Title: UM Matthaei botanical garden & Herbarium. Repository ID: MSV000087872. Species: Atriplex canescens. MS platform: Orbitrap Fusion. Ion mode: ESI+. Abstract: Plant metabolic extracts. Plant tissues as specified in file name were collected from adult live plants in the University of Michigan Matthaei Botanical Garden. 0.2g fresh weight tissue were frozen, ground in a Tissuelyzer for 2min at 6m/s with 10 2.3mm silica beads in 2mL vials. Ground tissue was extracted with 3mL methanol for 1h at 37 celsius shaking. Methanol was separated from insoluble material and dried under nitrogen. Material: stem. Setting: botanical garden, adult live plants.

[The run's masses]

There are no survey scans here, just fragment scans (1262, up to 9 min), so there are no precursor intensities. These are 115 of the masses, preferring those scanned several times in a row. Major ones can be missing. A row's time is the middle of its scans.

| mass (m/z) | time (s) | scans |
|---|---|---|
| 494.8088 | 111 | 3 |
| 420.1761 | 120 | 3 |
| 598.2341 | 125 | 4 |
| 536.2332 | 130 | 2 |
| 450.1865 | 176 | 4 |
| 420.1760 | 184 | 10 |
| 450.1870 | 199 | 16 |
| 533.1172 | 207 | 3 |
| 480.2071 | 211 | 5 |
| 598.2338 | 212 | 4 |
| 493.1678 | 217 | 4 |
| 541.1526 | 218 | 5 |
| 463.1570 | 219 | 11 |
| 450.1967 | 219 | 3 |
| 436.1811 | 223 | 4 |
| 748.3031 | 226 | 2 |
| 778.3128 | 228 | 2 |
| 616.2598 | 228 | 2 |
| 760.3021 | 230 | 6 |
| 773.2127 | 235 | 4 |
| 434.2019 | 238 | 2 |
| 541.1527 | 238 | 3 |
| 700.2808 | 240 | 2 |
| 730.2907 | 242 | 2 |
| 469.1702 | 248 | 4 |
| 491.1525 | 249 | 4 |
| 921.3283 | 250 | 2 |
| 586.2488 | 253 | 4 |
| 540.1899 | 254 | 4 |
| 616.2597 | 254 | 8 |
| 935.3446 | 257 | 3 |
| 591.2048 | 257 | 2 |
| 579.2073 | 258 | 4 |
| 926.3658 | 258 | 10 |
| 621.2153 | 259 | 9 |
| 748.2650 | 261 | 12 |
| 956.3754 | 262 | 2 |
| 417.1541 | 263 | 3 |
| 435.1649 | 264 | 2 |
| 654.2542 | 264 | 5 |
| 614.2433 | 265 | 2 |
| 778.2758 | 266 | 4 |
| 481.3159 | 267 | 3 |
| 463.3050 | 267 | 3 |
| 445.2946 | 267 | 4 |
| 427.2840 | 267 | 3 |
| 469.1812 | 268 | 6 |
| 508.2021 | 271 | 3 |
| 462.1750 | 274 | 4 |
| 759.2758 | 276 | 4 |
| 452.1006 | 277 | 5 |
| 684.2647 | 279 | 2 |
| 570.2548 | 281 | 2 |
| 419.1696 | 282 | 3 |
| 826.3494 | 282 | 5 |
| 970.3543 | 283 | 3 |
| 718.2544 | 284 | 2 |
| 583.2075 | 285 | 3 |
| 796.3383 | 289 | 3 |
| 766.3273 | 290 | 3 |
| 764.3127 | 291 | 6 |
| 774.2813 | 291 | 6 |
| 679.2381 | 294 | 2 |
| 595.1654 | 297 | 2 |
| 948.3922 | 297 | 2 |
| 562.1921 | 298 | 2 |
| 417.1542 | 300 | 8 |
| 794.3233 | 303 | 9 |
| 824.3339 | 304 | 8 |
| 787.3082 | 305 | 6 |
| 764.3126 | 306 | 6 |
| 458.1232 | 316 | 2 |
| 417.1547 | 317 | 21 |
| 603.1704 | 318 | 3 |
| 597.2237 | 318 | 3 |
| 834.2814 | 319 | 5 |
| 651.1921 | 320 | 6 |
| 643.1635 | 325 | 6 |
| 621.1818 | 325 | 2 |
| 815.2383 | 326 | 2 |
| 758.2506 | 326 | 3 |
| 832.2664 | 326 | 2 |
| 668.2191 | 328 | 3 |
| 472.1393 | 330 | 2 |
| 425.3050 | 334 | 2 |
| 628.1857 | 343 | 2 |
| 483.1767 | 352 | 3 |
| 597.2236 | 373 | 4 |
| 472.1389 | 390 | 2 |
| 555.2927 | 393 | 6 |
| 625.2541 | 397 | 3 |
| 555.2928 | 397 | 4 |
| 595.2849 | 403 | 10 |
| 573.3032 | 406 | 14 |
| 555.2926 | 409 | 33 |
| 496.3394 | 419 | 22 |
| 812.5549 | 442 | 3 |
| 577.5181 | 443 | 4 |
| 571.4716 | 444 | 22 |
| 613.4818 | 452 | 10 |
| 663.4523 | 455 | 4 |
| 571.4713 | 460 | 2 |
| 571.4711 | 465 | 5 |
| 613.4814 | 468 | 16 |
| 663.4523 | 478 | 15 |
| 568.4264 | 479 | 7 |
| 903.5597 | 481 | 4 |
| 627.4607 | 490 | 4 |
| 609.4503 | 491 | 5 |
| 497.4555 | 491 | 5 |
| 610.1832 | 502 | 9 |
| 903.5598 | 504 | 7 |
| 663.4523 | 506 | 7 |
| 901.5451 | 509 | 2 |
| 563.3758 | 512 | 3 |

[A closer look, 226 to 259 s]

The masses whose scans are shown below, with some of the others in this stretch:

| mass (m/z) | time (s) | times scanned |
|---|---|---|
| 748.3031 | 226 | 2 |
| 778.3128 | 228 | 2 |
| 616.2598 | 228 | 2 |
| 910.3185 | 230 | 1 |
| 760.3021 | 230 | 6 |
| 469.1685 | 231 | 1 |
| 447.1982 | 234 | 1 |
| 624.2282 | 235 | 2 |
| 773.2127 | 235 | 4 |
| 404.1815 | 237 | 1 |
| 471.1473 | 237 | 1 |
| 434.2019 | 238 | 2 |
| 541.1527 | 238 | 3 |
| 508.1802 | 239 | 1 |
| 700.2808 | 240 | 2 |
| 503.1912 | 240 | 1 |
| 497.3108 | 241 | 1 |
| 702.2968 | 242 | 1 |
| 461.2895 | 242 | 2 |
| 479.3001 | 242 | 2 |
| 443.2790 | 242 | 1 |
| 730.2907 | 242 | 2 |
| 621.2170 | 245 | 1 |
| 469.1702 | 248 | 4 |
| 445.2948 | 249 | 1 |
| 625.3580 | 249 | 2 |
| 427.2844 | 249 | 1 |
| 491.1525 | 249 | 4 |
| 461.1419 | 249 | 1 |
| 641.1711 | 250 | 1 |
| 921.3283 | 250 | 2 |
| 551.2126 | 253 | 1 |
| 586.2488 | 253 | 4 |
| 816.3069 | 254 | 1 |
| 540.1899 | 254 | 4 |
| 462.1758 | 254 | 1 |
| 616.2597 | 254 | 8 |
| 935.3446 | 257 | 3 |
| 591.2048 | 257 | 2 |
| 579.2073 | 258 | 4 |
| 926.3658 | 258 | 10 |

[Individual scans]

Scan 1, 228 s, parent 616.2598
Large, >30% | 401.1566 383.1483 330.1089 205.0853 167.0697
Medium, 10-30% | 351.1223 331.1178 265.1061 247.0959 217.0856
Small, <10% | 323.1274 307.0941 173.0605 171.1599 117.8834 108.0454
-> Ion C28H42NO14+, likely [M+NH4]+ of C28H38O14; structure open. Estimated probability 0.97. Likely class: Lignan glycosides.
Peaks:
- 331.1178 C18H19O6+
- 330.1089 C18H18O6+•
- 323.1274 C20H19O4+
- 265.1061 C14H17O5+
- 247.0959 C14H15O4+
- 217.0856 C13H13O3+
- 205.0853 C12H13O3+
- 173.0605 C11H9O2+
- 167.0697 C9H11O3+

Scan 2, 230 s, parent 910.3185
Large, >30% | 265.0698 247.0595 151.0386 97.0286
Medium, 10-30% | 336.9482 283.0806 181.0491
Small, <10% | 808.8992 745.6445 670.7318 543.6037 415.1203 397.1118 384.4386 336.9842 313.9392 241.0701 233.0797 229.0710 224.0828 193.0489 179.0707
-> Tentative composition C38H56NO24+. Estimated probability 0.59.
Peaks:
- 397.1118 C18H21O10+
- 283.0806 C13H15O7+
- 265.0698 C13H13O6+
- 247.0595 C13H11O5+
- 241.0701 C11H13O6+
- 233.0797 C13H13O4+
- 229.0710 C10H13O6+
- 193.0489 C10H9O4+
- 181.0491 C9H9O4+
- 179.0707 C10H11O3+
- 151.0386 C8H7O3+
- 97.0286 C5H5O2+

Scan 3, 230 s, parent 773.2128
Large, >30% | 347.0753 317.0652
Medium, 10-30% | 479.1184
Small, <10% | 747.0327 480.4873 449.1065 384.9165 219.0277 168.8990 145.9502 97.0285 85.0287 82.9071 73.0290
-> Ion C33H41O21+, likely [M+H]+ of C33H40O21; structure open. Estimated probability 0.84. Likely class: Flavonoids.
Peaks:
- 479.1184 C22H23O12+
- 449.1065 C21H21O11+
- 347.0753 C17H15O8+
- 317.0652 C16H13O7+
- 97.0285 C5H5O2+
- 85.0287 C4H5O2+
- 73.0290 C3H5O2+

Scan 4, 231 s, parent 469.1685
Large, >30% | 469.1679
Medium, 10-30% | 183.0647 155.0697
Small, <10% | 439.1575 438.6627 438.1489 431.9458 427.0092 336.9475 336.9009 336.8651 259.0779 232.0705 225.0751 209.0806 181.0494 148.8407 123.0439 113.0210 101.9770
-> Tentative composition C22H29O11+. A better scan would help confirm this. Estimated probability 0.56.
Peaks:
- 469.1679 C22H29O11+ (precursor)
- 225.0751 C11H13O5+
- 209.0806 C11H13O4+
- 183.0647 C9H11O4+
- 181.0494 C9H9O4+
- 155.0697 C8H11O3+
- 123.0439 C7H7O2+

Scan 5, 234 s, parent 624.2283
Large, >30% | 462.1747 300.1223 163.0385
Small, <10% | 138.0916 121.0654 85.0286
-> Ion C29H38NO14+, likely [M+H]+ of C29H37NO14; structure open. Estimated probability 0.99. Likely class: Organooxygen compounds.
Peaks:
- 462.1747 C23H28NO9+
- 300.1223 C17H18NO4+
- 163.0385 C9H7O3+
- 138.0916 C8H12NO+
- 121.0654 C8H9O+
- 85.0286 C4H5O2+
Structure candidates for C29H37NO14 [M+H]+, most likely first:
- O=C(C=Cc1ccc(OC2OC(CO)C(O)C(O)C2O)c(O)c1)NCCc1ccc(OC2OC(CO)C(O)C(O)C2O)cc1 (in silico): 0.07
- O=C(C=Cc1ccc(OC2OC(CO)C(O)C(O)C2O)c(OC2OC(CO)C(O)C(O)C2O)c1)NCCc1ccc(O)cc1 (in silico): 0.03
- something else: 0.90

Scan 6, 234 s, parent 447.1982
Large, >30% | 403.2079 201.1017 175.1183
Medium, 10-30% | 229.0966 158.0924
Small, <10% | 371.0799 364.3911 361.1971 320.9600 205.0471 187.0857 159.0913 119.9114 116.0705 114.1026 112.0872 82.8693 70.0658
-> Losses from the precursor: CO2 to 403.2079. Small ions: 158.0924 C6H12N3O2+, 116.0705 C5H10NO2+. Formula candidates: C20H27N6O6+ 0.28.

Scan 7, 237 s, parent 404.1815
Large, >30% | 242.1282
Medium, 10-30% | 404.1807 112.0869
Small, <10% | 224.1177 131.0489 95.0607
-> Ion C20H26N3O6+, likely [M+H]+ of C20H25N3O6; structure open. Estimated probability 0.80.
Peaks:
- 404.1807 C20H26N3O6+ (precursor)
- 242.1282 C14H16N3O+
- 224.1177 C14H14N3+
- 131.0489 C9H7O+
- 112.0869 C5H10N3+
- 95.0607 C5H7N2+
Structure candidates for C20H25N3O6 [M+H]+, most likely first:
- O=C(C=Cc1ccccc1)NCCc1cn(C2OC(CO)C(O)C(O)C2O)cn1 (in silico): 0.15
- O=C(C=Cc1ccccc1)NCCc1cncn1C1OC(CO)C(O)C(O)C1O (in silico): 0.04
- something else: 0.81

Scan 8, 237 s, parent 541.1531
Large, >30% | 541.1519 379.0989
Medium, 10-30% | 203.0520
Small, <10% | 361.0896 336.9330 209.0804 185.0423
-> Ion C22H30NaO14+, likely [M+Na]+ of C22H30O14; structure open. Estimated probability 0.97. Likely class: Cinnamic acids and derivatives.
Peaks:
- 541.1519 C22H30NaO14+ (precursor)
- 379.0989 C16H20NaO9+
- 361.0896 C16H18NaO8+
- 209.0804 C11H13O4+
- 203.0520 C6H12NaO6+
- 185.0423 C6H10NaO5+
Structure candidates for C22H30O14 [M+Na]+, most likely first:
- Arillatose B, COc1cc(C=CC(=O)OCC2OC(OC3(CO)OC(CO)C(O)C3O)C(O)C(O)C2O)ccc1O: 0.17
- COc1cc(C=CC(=O)OCC2OC(CO)(OC3OC(CO)C(O)C(O)C3O)C(O)C2O)ccc1O: 0.06
- Sibiricose A5, COc1cc(C=CC(=O)OC2C(O)C(CO)OC2(CO)OC2OC(CO)C(O)C(O)C2O)ccc1O: 0.05
- something else: 0.72

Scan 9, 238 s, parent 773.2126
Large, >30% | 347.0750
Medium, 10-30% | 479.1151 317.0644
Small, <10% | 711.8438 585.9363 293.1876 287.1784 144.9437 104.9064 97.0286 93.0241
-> Ion C33H41O21+, likely [M+H]+ of C33H40O21; structure open. Estimated probability 0.85. Likely class: Flavonoids.
Peaks:
- 347.0750 C17H15O8+
- 317.0644 C16H13O7+
- 97.0286 C5H5O2+

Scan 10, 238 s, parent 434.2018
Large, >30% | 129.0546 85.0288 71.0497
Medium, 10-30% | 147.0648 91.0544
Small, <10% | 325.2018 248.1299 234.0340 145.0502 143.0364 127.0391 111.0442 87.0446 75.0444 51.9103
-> Ion C19H32NO10+, likely [M+NH4]+ of C19H28O10; structure open. Estimated probability 0.98. Likely class: Organooxygen compounds.
Peaks:
- 325.2018 C18H29O5+
- 147.0648 C6H11O4+
- 145.0502 C6H9O4+
- 129.0546 C6H9O3+
- 127.0391 C6H7O3+
- 111.0442 C6H7O2+
- 91.0544 C7H7+
- 87.0446 C4H7O2+
- 85.0288 C4H5O2+
- 75.0444 C3H7O2+
- 71.0497 C4H7O+
Structure candidates for C19H28O10 [M+NH4]+, most likely first:
- hydrangeifolin I, CC1OC(OCC2OC(OCc3ccccc3)C(O)C(O)C2O)C(O)C(O)C1O: 0.15
- CC1OC(OC2C(OCc3ccccc3)OC(CO)C(O)C2O)C(O)C(O)C1O: 0.12
- something else: 0.73

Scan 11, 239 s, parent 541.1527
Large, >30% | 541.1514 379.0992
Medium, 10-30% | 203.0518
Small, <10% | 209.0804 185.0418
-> Ion C22H30NaO14+, likely [M+Na]+ of C22H30O14; structure open. Estimated probability 0.96. Likely class: Cinnamic acids and derivatives.
Peaks:
- 541.1514 C22H30NaO14+ (precursor)
- 379.0992 C16H20NaO9+
- 209.0804 C11H13O4+
- 203.0518 C6H12NaO6+
- 185.0418 C6H10NaO5+
Structure candidates for C22H30O14 [M+Na]+, most likely first:
- Arillatose B, COc1cc(C=CC(=O)OCC2OC(OC3(CO)OC(CO)C(O)C3O)C(O)C(O)C2O)ccc1O: 0.17
- COc1cc(C=CC(=O)OCC2OC(CO)(OC3OC(CO)C(O)C(O)C3O)C(O)C2O)ccc1O: 0.06
- Sibiricose A5, COc1cc(C=CC(=O)OC2C(O)C(CO)OC2(CO)OC2OC(CO)C(O)C(O)C2O)ccc1O: 0.05
- something else: 0.72

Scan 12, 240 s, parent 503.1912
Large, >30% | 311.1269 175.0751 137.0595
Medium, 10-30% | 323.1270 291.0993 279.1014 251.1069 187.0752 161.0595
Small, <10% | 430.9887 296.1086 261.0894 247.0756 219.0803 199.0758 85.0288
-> Ion formula C26H31O10+; adduct and structure open. Estimated probability 1.00.
Peaks:
- 323.1270 C20H19O4+
- 311.1269 C19H19O4+
- 279.1014 C18H15O3+
- 251.1069 C17H15O2+
- 199.0758 C13H11O2+
- 187.0752 C12H11O2+
- 175.0751 C11H11O2+
- 161.0595 C10H9O2+
- 137.0595 C8H9O2+
- 85.0288 C4H5O2+

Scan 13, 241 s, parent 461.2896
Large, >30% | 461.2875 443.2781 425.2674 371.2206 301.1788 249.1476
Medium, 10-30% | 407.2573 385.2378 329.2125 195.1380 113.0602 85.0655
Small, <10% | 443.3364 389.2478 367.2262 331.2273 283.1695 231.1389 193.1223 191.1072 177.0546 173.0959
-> Ion formula C27H41O6+; adduct and structure open. Estimated probability 1.00. Likely class: Steroids and steroid derivatives.
Peaks:
- 461.2875 C27H41O6+ (precursor)
- 443.2781 C27H39O5+ (H2O lost)
- 425.2674 C27H37O4+ (2 H2O lost)
- 407.2573 C27H35O3+ (3 H2O lost)
- 389.2478 C27H33O2+
- 385.2378 C24H33O4+ (C3H8O2 lost)
- 371.2206 C23H31O4+ (C4H10O2 lost)
- 367.2262 C24H31O3+
- 331.2273 C21H31O3+
- 301.1788 C19H25O3+
- 283.1695 C19H23O2+
- 249.1476 C15H21O3+
- 195.1380 C12H19O2+
- 193.1223 C12H17O2+
- 191.1072 C12H15O2+
- 177.0546 C10H9O3+
- 173.0959 C12H13O+
- 113.0602 C6H9O2+
- 85.0655 C5H9O+

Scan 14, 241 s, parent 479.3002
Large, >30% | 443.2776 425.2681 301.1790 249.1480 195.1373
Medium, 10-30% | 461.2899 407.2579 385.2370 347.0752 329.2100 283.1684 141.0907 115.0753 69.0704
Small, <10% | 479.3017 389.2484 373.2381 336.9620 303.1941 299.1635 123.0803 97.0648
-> Ion formula C27H43O7+; adduct and structure open. Estimated probability 1.00. Likely class: Steroids and steroid derivatives.
Peaks:
- 479.3017 C27H43O7+ (precursor)
- 461.2899 C27H41O6+ (H2O lost)
- 443.2776 C27H39O5+ (2 H2O lost)
- 425.2681 C27H37O4+ (3 H2O lost)
- 407.2579 C27H35O3+
- 389.2484 C27H33O2+
- 385.2370 C24H33O4+
- 373.2381 C23H33O4+
- 329.2100 C21H29O3+
- 301.1790 C19H25O3+
- 249.1480 C15H21O3+
- 195.1373 C12H19O2+
- 141.0907 C8H13O2+
- 123.0803 C8H11O+
- 115.0753 C6H11O2+
- 97.0648 C6H9O+
- 69.0704 C5H9+

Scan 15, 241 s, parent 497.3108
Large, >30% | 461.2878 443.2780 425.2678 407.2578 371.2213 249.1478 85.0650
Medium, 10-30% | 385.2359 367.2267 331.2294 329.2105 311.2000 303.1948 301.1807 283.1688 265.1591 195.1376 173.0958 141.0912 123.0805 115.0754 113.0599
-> Ion formula C27H45O8+; adduct and structure open. Estimated probability 1.00. Likely class: Steroids and steroid derivatives.
Peaks:
- 461.2878 C27H41O6+ (2 H2O lost)
- 443.2780 C27H39O5+ (3 H2O lost)
- 425.2678 C27H37O4+
- 407.2578 C27H35O3+
- 385.2359 C24H33O4+
- 367.2267 C24H31O3+
- 303.1948 C19H27O3+
- 265.1591 C19H21O+
- 249.1478 C15H21O3+
- 195.1376 C12H19O2+
- 173.0958 C12H13O+
- 141.0912 C8H13O2+
- 123.0805 C8H11O+
- 115.0754 C6H11O2+
- 113.0599 C6H9O2+
- 85.0650 C5H9O+

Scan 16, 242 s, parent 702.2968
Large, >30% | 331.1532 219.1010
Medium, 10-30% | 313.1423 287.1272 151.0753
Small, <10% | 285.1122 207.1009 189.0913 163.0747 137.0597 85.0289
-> Ion C32H48NO16+, likely [M+NH4]+ of C32H44O16; structure open. Estimated probability 0.97. Likely class: 2-arylbenzofuran flavonoids.
Peaks:
- 331.1532 C19H23O5+
- 313.1423 C19H21O4+
- 287.1272 C17H19O4+
- 285.1122 C17H17O4+
- 219.1010 C13H15O3+
- 189.0913 C12H13O2+
- 151.0753 C9H11O2+
- 137.0597 C8H9O2+
- 85.0289 C4H5O2+

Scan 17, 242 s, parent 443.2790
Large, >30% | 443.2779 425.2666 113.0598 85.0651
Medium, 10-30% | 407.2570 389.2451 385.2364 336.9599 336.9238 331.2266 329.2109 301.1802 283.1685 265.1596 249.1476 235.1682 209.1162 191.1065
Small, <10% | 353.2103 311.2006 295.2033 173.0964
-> Ion formula C27H39O5+; adduct and structure open. Estimated probability 1.00. Likely class: Steroids and steroid derivatives.
Peaks:
- 443.2779 C27H39O5+ (precursor)
- 407.2570 C27H35O3+ (2 H2O lost)
- 385.2364 C24H33O4+ (C3H6O lost)
- 353.2103 C23H29O3+ (C4H10O2 lost)
- 331.2266 C21H31O3+
- 329.2109 C21H29O3+
- 311.2006 C21H27O2+
- 301.1802 C19H25O3+
- 283.1685 C19H23O2+
- 249.1476 C15H21O3+
- 235.1682 C15H23O2+
- 209.1162 C12H17O3+
- 191.1065 C12H15O2+
- 173.0964 C12H13O+
- 113.0598 C6H9O2+
- 85.0651 C5H9O+

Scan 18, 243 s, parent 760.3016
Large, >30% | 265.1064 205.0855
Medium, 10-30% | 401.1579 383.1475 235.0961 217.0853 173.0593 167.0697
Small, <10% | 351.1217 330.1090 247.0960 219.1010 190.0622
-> [M+NH4]+ of Eleutheroside E (C34H46O18); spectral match. COc1cc(C2OCC3C(c4cc(OC)c(OC5OC(CO)C(O)C(O)C5O)c(OC)c4)OCC23)cc(OC)c1OC1OC(CO)C(O)C(O)C1O A positional isomer or stereoisomer could give the same spectrum. Class: Lignans, neolignans and related compounds > Lignan glycosides.
Peaks:
- 401.1579 C22H25O7+
- 383.1475 C22H23O6+
- 351.1217 C21H19O5+
- 265.1064 C14H17O5+
- 247.0960 C14H15O4+
- 235.0961 C13H15O4+
- 219.1010 C13H15O3+
- 217.0853 C13H13O3+
- 205.0855 C12H13O3+
- 173.0593 C11H9O2+
- 167.0697 C9H11O3+

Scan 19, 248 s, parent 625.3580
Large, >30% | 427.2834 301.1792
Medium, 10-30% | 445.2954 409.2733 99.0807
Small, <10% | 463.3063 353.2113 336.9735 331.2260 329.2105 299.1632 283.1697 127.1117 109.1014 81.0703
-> C33H54O12, [M+H-H2O]+, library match (level 2). SMILES CC(C)(CCC(O)C(C)(O)C1CCC2(O)C3=CC(=O)C4CC(O)C(O)CC4(C)C3CCC12C)OC1OC(CO)C(O)C(O)C1O No standard was run, so an isomer is possible. Belongs to Lipids and lipid-like molecules > Steroids and steroid derivatives.
Peaks:
- 463.3063 C27H43O6+
- 445.2954 C27H41O5+
- 427.2834 C27H39O4+
- 329.2105 C21H29O3+
- 301.1792 C19H25O3+
- 299.1632 C19H23O3+
- 283.1697 C19H23O2+
- 127.1117 C8H15O+
- 99.0807 C6H11O+
- 81.0703 C6H9+

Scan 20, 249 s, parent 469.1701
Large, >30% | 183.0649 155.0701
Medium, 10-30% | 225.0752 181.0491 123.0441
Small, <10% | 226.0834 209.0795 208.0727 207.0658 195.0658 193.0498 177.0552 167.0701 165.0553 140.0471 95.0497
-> Ion formula C22H29O11+; adduct and structure open. Estimated probability 0.98.
Peaks:
- 225.0752 C11H13O5+
- 195.0658 C10H11O4+
- 183.0649 C9H11O4+
- 181.0491 C9H9O4+
- 167.0701 C9H11O3+
- 155.0701 C8H11O3+
- 123.0441 C7H7O2+

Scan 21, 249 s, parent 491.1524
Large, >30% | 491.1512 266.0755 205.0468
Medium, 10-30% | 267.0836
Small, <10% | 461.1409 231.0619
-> Ion C22H28NaO11+, likely [M+Na]+ of C22H28O11; structure open. Estimated probability 0.98.
Peaks:
- 491.1512 C22H28NaO11+ (precursor)
- 461.1409 C21H26NaO10+ (CH2O lost)
- 267.0836 C11H16NaO6+
- 266.0755 C11H15NaO6+•
- 205.0468 C9H10NaO4+
Structure candidates for C22H28O11 [M+Na]+, most likely first:
- COc1cc(C(=O)C(CO)Oc2c(OC)cc(C(O)C(O)CO)cc2OC)cc(OC)c1O (in silico): 0.19
- something else: 0.81

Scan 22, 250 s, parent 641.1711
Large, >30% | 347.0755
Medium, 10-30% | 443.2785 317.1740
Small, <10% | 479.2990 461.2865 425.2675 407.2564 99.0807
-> Ion formula C28H33O17+; adduct and structure open. Estimated probability 0.96.
Peaks:
- 347.0755 C17H15O8+
- 317.1740 C19H25O4+
Structure candidates for C28H32O17 [M+H]+, most likely first:
- COc1c(O)cc2oc(-c3ccc(O)c(O)c3)c(OC)c(=O)c2c1OC1OC(COC2OCC(O)C(O)C2O)C(O)C(O)C1O: 0.16
- something else: 0.84

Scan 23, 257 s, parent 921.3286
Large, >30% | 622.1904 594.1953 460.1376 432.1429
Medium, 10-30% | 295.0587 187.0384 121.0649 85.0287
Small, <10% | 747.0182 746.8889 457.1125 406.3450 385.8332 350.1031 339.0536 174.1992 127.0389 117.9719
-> Small ions: 127.0389 C6H7O3+, 121.0649 C8H9O+, 85.0287 C4H5O2+.

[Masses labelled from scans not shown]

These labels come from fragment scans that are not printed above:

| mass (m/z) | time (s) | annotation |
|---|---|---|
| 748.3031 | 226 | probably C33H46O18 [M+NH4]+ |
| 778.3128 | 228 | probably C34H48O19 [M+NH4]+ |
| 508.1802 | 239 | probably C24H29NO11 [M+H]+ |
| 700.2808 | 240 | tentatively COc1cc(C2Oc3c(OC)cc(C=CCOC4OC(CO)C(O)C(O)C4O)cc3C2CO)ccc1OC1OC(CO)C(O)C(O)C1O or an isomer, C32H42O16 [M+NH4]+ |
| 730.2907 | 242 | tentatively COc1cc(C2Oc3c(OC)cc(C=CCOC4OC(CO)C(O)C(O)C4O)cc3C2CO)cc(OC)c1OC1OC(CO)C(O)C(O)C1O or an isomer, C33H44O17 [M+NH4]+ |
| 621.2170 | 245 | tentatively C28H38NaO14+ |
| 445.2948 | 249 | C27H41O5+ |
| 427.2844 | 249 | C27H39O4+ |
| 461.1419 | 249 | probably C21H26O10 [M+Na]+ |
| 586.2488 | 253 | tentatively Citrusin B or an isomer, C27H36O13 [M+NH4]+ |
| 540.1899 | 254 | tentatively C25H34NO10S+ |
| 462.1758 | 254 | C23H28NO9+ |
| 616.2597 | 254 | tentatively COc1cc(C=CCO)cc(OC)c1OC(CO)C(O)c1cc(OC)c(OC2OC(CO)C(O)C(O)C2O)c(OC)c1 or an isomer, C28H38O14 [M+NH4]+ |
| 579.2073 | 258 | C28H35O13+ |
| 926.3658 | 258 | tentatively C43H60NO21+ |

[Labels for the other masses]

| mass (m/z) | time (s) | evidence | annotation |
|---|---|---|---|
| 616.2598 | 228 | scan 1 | probably C28H38O14 [M+NH4]+ |
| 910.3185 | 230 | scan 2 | tentatively C38H56NO24+ |
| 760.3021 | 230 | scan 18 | putatively Eleutheroside E or an isomer, C34H46O18 [M+NH4]+ |
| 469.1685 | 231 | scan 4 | tentatively C22H29O11+ |
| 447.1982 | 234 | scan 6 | not assigned |
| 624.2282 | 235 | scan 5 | probably C29H37NO14 [M+H]+ |
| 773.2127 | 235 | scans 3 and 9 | probably C33H40O21 [M+H]+ |
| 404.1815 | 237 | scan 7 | probably C20H25N3O6 [M+H]+ |
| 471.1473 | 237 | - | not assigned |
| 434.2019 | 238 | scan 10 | probably C19H28O10 [M+NH4]+ |
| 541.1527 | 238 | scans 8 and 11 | probably C22H30O14 [M+Na]+ |
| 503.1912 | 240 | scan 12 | C26H31O10+ |
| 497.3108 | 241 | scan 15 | C27H45O8+ |
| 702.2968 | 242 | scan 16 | probably C32H44O16 [M+NH4]+ |
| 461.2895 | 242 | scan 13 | C27H41O6+ |
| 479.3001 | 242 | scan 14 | C27H43O7+ |
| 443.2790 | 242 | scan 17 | C27H39O5+ |
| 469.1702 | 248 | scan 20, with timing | probably [M+H]+ of the molecule that gives 491.1525 (C22H28O11) |
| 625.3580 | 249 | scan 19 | putatively CC(C)(CCC(O)C(C)(O)C1CCC2(O)C3=CC(=O)C4CC(O)C(O)CC4(C)C3CCC12C)OC1OC(CO)C(O)C(O)C1O or an isomer, C33H54O12 [M+H-H2O]+ |
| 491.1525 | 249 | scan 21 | probably C22H28O11 [M+Na]+ |
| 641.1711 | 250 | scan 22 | C28H33O17+ |
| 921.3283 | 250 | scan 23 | not assigned |
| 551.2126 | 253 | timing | probably [M+H-H2O]+ of the molecule that gives 586.2488 (tentatively Citrusin B or an isomer) |
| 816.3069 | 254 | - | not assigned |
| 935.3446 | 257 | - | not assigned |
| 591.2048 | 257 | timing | probably [M+Na]+ of the molecule that gives 586.2488 (tentatively Citrusin B or an isomer) |

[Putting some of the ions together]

- At 249 s, 2 masses probably come from one molecule, C22H28O11: 491.1525 [M+Na]+ and 469.1702 [M+H]+.
- At 253 s, 3 masses probably come from one molecule, tentatively Citrusin B or an isomer (C27H36O13): 586.2488 [M+NH4]+, 591.2048 [M+Na]+ and 551.2126 [M+H-H2O]+.